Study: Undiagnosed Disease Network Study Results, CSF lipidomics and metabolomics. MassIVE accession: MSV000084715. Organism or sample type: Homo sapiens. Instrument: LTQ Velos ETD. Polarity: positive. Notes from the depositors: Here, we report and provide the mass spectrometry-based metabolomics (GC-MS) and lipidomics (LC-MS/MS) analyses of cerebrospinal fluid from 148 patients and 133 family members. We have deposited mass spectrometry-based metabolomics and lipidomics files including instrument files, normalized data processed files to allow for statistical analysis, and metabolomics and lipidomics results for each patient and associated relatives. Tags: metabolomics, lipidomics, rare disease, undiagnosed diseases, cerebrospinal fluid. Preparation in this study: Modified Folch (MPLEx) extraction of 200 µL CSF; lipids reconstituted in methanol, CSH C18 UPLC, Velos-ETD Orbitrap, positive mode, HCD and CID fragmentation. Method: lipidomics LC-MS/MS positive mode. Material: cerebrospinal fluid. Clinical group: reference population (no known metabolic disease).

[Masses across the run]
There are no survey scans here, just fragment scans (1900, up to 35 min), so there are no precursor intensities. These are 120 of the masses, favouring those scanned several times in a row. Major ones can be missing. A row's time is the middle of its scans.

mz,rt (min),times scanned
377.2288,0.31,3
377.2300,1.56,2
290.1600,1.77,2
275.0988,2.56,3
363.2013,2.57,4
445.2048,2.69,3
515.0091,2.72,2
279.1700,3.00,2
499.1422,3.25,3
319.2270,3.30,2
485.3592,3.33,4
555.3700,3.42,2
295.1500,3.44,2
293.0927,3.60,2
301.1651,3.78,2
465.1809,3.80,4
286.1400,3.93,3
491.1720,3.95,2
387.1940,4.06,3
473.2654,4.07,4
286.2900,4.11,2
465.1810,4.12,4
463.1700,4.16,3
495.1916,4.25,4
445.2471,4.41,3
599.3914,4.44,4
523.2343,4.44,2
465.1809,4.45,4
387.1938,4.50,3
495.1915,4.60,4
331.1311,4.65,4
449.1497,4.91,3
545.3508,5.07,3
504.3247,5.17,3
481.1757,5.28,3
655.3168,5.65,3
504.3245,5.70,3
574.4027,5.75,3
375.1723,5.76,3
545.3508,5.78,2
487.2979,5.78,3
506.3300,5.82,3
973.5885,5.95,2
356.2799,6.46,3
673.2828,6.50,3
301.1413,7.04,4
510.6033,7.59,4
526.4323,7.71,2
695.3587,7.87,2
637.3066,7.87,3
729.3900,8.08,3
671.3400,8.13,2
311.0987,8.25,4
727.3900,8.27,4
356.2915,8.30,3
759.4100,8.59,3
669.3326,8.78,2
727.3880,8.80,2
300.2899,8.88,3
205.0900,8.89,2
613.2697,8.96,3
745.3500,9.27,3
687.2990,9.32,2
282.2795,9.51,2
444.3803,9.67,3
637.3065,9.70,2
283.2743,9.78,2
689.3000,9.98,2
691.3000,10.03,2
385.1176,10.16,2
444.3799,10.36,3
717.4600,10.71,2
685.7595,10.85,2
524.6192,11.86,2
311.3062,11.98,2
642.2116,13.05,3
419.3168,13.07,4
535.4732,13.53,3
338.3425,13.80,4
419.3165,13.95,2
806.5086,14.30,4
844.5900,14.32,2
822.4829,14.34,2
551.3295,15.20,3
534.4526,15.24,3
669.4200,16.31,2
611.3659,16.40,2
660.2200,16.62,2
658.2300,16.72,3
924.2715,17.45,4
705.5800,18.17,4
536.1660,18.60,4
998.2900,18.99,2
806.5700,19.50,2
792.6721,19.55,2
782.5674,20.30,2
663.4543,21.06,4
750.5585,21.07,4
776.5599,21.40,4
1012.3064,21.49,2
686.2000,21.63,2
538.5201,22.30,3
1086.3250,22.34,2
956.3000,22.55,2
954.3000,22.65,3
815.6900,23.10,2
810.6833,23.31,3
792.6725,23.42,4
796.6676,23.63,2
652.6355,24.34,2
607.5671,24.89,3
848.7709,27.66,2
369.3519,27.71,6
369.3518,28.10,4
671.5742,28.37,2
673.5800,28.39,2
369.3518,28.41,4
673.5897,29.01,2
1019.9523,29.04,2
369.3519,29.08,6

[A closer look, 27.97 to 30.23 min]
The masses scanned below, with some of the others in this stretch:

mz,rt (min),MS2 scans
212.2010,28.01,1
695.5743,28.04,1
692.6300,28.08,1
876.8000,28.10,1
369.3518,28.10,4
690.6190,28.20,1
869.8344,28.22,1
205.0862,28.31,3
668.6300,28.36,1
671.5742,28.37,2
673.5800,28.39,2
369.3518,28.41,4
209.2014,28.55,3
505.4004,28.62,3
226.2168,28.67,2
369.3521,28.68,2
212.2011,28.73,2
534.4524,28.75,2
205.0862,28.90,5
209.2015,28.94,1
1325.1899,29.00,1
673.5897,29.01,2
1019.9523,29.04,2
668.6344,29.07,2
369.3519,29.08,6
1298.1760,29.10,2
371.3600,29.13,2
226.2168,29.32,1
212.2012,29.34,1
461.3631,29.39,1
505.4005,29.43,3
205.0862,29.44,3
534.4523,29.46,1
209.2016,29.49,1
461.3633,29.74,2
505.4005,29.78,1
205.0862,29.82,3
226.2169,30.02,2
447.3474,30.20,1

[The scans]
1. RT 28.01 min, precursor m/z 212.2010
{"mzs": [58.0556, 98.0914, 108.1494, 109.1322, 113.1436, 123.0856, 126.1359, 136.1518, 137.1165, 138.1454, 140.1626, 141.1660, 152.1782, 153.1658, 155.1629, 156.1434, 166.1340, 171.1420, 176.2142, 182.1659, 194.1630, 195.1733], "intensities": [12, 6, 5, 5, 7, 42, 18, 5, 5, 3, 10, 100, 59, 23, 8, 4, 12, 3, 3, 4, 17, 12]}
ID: Tentative composition C13H26NO+. Some main peaks are unassigned, so the spectrum may be mixed.

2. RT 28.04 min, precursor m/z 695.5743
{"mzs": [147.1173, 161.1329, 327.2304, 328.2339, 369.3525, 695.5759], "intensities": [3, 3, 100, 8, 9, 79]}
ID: Likely the lipid CE 20:4 (C47H76O2, [M+Na]+). Estimated probability 0.80.
Peak assignments:
695.5759 = precursor
369.3525 = C27H45+
327.2304 = C20H32NaO2+

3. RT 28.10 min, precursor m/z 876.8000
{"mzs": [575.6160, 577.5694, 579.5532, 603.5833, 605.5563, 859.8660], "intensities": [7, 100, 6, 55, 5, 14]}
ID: Tentative composition C55H106NO6+. This scan alone may not settle the call.

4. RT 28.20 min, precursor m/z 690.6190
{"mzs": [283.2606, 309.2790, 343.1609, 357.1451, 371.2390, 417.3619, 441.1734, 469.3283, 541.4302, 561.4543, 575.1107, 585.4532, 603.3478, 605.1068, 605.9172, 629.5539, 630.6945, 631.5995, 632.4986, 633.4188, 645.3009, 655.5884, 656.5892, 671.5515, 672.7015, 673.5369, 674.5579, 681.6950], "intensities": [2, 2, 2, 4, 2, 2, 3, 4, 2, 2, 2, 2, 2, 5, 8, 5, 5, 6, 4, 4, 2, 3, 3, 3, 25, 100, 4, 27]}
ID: Tentative composition C47H80NO2+. This scan alone may not settle the call.

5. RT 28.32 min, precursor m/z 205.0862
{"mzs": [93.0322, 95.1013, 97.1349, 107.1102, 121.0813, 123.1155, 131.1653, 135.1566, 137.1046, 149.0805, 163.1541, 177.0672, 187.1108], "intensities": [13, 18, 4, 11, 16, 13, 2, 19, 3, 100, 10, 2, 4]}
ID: The ion is C12H13O3+. This scan alone may not settle the call. Some main peaks are unassigned, so the spectrum may be mixed.

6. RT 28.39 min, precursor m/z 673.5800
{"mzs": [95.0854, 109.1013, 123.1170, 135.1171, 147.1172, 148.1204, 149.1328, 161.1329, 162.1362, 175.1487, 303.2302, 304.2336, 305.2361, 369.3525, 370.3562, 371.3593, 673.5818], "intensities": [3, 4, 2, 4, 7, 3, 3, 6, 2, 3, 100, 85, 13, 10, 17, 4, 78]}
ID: Tentative composition C45H76NaO2+. The selected precursor is its M+2 isotope peak.

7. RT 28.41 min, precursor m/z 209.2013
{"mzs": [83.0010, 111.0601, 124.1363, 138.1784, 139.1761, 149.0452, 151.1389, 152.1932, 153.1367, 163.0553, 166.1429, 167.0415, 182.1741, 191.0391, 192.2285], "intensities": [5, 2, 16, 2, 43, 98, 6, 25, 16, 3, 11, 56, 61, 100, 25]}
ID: The ion is C13H25N2+. This scan alone may not settle the call. Some main peaks are unassigned, so the spectrum may be mixed.

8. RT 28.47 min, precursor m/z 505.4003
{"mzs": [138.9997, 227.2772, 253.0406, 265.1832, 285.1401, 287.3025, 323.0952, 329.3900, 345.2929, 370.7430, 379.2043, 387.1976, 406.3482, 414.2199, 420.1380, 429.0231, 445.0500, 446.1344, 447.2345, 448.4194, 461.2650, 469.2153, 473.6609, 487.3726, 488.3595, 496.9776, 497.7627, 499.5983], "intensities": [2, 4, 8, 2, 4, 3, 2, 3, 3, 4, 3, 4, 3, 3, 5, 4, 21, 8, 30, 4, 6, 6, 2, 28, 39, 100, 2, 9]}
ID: Tentative composition C30H53N2O4+. This scan alone may not settle the call. Some main peaks are unassigned, so the spectrum may be mixed.

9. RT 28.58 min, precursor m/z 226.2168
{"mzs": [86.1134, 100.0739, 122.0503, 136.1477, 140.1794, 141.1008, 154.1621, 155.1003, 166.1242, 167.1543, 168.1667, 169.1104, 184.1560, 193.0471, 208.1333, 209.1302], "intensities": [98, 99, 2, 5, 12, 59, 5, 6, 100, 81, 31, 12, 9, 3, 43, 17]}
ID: Tentative composition C14H28NO+. This scan alone may not settle the call. Some main peaks are unassigned, so the spectrum may be mixed.

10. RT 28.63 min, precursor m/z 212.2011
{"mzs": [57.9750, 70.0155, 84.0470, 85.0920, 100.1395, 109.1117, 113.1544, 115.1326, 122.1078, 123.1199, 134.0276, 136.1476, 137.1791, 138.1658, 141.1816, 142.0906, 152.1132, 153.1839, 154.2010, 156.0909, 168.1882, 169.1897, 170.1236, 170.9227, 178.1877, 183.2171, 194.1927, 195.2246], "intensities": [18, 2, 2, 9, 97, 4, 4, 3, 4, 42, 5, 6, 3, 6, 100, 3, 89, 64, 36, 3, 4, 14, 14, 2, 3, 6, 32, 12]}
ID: Tentative composition C13H26NO+. Some main peaks are unassigned, so the spectrum may be mixed.

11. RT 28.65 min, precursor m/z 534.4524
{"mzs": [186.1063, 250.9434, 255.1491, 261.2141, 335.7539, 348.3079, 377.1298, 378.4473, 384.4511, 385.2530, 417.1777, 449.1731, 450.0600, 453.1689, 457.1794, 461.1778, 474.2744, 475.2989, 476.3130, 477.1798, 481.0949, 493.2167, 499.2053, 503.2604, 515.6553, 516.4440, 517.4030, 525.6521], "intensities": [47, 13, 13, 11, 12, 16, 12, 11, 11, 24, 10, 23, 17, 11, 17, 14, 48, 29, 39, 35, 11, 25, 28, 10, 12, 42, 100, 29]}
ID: Tentative composition C33H60NO4+.

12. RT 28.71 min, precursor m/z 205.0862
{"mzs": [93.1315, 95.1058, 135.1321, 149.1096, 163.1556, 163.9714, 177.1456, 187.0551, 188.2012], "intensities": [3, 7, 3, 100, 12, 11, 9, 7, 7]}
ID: Tentative composition C12H13O3+. Some main peaks are unassigned, so the spectrum may be mixed.

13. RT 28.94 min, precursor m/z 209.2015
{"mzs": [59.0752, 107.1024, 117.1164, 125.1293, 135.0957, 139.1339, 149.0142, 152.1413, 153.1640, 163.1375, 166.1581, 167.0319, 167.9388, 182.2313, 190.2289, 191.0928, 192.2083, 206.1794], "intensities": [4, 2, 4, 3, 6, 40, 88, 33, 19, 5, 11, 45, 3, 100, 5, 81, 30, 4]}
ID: The ion is C13H25N2+. This scan alone may not settle the call. Some main peaks are unassigned, so the spectrum may be mixed.

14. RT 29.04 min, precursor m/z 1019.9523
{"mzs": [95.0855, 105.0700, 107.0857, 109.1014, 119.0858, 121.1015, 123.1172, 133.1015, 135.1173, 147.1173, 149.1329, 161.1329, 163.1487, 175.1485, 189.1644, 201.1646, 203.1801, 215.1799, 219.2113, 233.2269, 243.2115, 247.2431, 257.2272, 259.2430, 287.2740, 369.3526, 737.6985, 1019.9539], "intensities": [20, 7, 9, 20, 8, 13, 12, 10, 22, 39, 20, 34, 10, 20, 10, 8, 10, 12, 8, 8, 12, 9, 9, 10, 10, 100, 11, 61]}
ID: Low-mass fragments fit 163.1487 C12H19+, 161.1329 C12H17+, 149.1329 C11H17+, 147.1173 C11H15+, 135.1173 C10H15+, 133.1015 C10H13+, 123.1172 C9H15+, 121.1015 C9H13+, 119.0858 C9H11+, 109.1014 C8H13+, 107.0857 C8H11+, 105.0700 C8H9+, 95.0855 C7H11+. No formula scored well. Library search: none.

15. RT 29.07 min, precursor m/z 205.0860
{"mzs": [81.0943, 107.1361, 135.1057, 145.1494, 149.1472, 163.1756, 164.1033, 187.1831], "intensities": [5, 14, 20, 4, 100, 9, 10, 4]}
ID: Tentative composition C12H13O3+. Some main peaks are unassigned, so the spectrum may be mixed.

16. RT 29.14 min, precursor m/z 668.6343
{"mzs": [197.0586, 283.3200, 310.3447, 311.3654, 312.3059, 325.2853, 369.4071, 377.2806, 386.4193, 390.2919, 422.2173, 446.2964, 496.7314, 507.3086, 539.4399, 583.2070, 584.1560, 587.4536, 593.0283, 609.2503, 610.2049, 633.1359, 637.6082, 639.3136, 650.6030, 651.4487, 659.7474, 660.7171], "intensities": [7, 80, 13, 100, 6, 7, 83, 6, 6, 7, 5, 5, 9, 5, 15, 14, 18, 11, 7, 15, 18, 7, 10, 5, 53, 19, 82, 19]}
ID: Tentative composition C45H82NO2+. This scan alone may not settle the call.

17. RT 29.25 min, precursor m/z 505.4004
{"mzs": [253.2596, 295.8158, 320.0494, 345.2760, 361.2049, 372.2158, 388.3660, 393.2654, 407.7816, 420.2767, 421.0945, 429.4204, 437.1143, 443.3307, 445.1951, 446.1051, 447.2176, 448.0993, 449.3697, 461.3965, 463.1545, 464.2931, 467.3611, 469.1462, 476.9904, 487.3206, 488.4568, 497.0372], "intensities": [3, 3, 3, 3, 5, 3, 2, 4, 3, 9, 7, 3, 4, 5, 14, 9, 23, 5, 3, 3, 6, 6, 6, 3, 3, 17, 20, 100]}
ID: Tentative composition C30H53N2O4+. This scan alone may not settle the call. Some main peaks are unassigned, so the spectrum may be mixed.

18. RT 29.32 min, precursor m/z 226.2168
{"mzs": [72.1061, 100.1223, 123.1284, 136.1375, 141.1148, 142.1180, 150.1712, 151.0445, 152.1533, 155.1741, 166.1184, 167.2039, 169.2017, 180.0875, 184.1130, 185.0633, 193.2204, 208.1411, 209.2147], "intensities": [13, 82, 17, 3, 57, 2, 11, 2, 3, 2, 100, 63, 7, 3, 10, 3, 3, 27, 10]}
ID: Tentative composition C14H28NO+. This scan alone may not settle the call. Some main peaks are unassigned, so the spectrum may be mixed.

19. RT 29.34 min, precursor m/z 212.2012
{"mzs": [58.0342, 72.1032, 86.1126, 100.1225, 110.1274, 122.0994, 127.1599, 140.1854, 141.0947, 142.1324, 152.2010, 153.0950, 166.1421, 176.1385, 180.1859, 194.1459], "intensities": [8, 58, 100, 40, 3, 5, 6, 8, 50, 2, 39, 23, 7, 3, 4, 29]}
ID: Tentative composition C13H26NO+. Some main peaks are unassigned, so the spectrum may be mixed.

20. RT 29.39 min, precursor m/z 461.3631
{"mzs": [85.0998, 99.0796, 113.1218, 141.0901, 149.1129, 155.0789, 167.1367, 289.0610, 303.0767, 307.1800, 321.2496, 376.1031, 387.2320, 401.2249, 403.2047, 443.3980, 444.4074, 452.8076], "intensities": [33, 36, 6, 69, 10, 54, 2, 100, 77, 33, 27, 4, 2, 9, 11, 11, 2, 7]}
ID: Tentative composition C29H49O4+. This scan alone may not settle the call. Some main peaks are unassigned, so the spectrum may be mixed.

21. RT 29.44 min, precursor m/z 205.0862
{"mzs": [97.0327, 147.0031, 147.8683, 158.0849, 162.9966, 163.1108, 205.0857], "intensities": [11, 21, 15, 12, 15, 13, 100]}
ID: Tentative composition C12H13O3+. This scan alone may not settle the call.

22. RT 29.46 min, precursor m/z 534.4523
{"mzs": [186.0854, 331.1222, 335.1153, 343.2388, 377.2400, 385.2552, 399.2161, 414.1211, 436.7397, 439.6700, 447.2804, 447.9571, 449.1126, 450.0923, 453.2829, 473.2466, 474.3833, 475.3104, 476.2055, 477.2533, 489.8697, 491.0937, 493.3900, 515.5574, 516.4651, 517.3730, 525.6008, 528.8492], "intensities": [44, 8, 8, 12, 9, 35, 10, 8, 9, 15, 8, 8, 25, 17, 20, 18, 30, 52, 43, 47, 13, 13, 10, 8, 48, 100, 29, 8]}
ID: Tentative composition C33H60NO4+. This scan alone may not settle the call. Some main peaks are unassigned, so the spectrum may be mixed.

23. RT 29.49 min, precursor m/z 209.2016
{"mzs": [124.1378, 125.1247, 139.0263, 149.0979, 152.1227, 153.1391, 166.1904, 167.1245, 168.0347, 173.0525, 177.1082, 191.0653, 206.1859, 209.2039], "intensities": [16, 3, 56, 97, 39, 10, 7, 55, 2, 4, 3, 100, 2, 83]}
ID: The ion is C13H25N2+. This scan alone may not settle the call. Some main peaks are unassigned, so the spectrum may be mixed.

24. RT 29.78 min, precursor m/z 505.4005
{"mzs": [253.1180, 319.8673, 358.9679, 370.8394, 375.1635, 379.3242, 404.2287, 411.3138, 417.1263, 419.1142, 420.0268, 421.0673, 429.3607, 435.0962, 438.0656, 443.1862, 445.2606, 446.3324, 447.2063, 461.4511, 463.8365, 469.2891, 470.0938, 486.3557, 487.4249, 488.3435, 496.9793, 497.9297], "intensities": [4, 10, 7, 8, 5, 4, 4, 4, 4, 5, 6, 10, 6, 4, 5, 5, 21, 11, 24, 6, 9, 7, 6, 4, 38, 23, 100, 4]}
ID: Tentative composition C30H53N2O4+. This scan alone may not settle the call.

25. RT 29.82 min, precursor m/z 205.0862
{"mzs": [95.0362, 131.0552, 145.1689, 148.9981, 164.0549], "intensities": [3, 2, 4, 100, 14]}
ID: Tentative composition C12H13O3+. This scan alone may not settle the call. Some main peaks are unassigned, so the spectrum may be mixed.

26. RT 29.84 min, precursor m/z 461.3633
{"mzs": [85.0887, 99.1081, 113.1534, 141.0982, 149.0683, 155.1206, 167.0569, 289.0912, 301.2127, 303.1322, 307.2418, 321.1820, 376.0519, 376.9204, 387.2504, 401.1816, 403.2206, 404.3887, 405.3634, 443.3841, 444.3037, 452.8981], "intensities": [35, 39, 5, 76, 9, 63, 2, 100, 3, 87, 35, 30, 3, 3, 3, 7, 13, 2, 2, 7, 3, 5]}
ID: Tentative composition C29H49O4+. Another ion of the same compound would help confirm this. Some main peaks are unassigned, so the spectrum may be mixed.

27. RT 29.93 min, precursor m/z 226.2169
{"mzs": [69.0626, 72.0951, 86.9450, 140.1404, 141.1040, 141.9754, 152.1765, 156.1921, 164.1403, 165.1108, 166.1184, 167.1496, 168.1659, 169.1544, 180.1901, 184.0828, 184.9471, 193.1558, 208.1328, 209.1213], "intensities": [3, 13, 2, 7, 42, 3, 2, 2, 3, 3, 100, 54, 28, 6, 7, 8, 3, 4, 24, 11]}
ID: Tentative composition C14H28NO+. This scan alone may not settle the call. Some main peaks are unassigned, so the spectrum may be mixed.

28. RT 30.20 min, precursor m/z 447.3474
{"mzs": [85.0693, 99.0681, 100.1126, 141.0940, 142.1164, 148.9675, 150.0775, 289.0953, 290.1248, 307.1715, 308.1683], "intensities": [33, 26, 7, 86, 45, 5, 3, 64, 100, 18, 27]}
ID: Tentative composition C28H47O4+. This scan alone may not settle the call. Some main peaks are unassigned, so the spectrum may be mixed.

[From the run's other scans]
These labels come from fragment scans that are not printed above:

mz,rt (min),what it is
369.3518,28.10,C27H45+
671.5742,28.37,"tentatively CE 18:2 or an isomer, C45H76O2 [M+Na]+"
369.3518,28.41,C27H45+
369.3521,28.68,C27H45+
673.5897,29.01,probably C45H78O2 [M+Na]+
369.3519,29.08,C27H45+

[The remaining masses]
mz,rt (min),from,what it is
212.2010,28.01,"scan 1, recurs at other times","tentatively C13H26NO+ (the spectrum may be mixed) (perhaps background, or a peak's tail)"
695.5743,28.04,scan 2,"likely CE 20:4, C47H76O2 [M+Na]+"
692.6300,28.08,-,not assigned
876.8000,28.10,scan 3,tentatively C55H106NO6+
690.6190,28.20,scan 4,tentatively C47H80NO2+
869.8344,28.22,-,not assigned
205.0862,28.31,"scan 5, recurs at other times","probably C12H13O3+ (the spectrum may be mixed) (perhaps background, or a peak's tail)"
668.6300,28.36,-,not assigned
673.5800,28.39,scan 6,perhaps an isotope peak of C45H76NaO2+
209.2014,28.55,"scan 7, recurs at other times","probably C13H25N2+ (the spectrum may be mixed) (perhaps background, or a peak's tail)"
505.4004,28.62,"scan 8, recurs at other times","tentatively C30H53N2O4+ (the spectrum may be mixed) (perhaps background, or a peak's tail)"
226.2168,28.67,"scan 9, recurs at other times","tentatively C14H28NO+ (the spectrum may be mixed) (perhaps background, or a peak's tail)"
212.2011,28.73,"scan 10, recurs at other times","tentatively C13H26NO+ (the spectrum may be mixed) (perhaps background, or a peak's tail)"
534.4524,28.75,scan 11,tentatively C33H60NO4+
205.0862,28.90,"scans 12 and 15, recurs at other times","tentatively C12H13O3+ (the spectrum may be mixed) (perhaps background, or a peak's tail)"
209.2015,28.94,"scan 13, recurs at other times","probably C13H25N2+ (the spectrum may be mixed) (perhaps background, or a peak's tail)"
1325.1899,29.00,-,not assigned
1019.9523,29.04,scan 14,not assigned
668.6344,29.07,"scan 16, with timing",probably [M+NH4]+ of the molecule that gives 673.5897 (C45H78O2)
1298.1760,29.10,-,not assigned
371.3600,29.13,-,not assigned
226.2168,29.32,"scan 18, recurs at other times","tentatively C14H28NO+ (the spectrum may be mixed) (perhaps background, or a peak's tail)"
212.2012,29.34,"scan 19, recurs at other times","tentatively C13H26NO+ (the spectrum may be mixed) (perhaps background, or a peak's tail)"
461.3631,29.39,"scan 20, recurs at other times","tentatively C29H49O4+ (the spectrum may be mixed) (perhaps background, or a peak's tail)"
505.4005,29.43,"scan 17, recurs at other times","tentatively C30H53N2O4+ (the spectrum may be mixed) (perhaps background, or a peak's tail)"
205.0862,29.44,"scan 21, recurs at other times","tentatively C12H13O3+ (perhaps background, or a peak's tail)"
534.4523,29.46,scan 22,tentatively C33H60NO4+ (the spectrum may be mixed)
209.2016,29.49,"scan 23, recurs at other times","probably C13H25N2+ (the spectrum may be mixed) (perhaps background, or a peak's tail)"
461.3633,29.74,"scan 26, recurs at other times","tentatively C29H49O4+ (the spectrum may be mixed) (perhaps background, or a peak's tail)"
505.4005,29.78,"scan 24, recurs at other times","tentatively C30H53N2O4+ (perhaps background, or a peak's tail)"
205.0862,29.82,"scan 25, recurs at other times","tentatively C12H13O3+ (the spectrum may be mixed) (perhaps background, or a peak's tail)"
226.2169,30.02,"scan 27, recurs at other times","tentatively C14H28NO+ (the spectrum may be mixed) (perhaps background, or a peak's tail)"
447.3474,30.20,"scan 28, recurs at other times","tentatively C28H47O4+ (the spectrum may be mixed) (perhaps background, or a peak's tail)"

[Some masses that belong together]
- At 29.01 min, 2 masses probably come from one molecule, C45H78O2: 673.5897 [M+Na]+ and 668.6344 [M+NH4]+.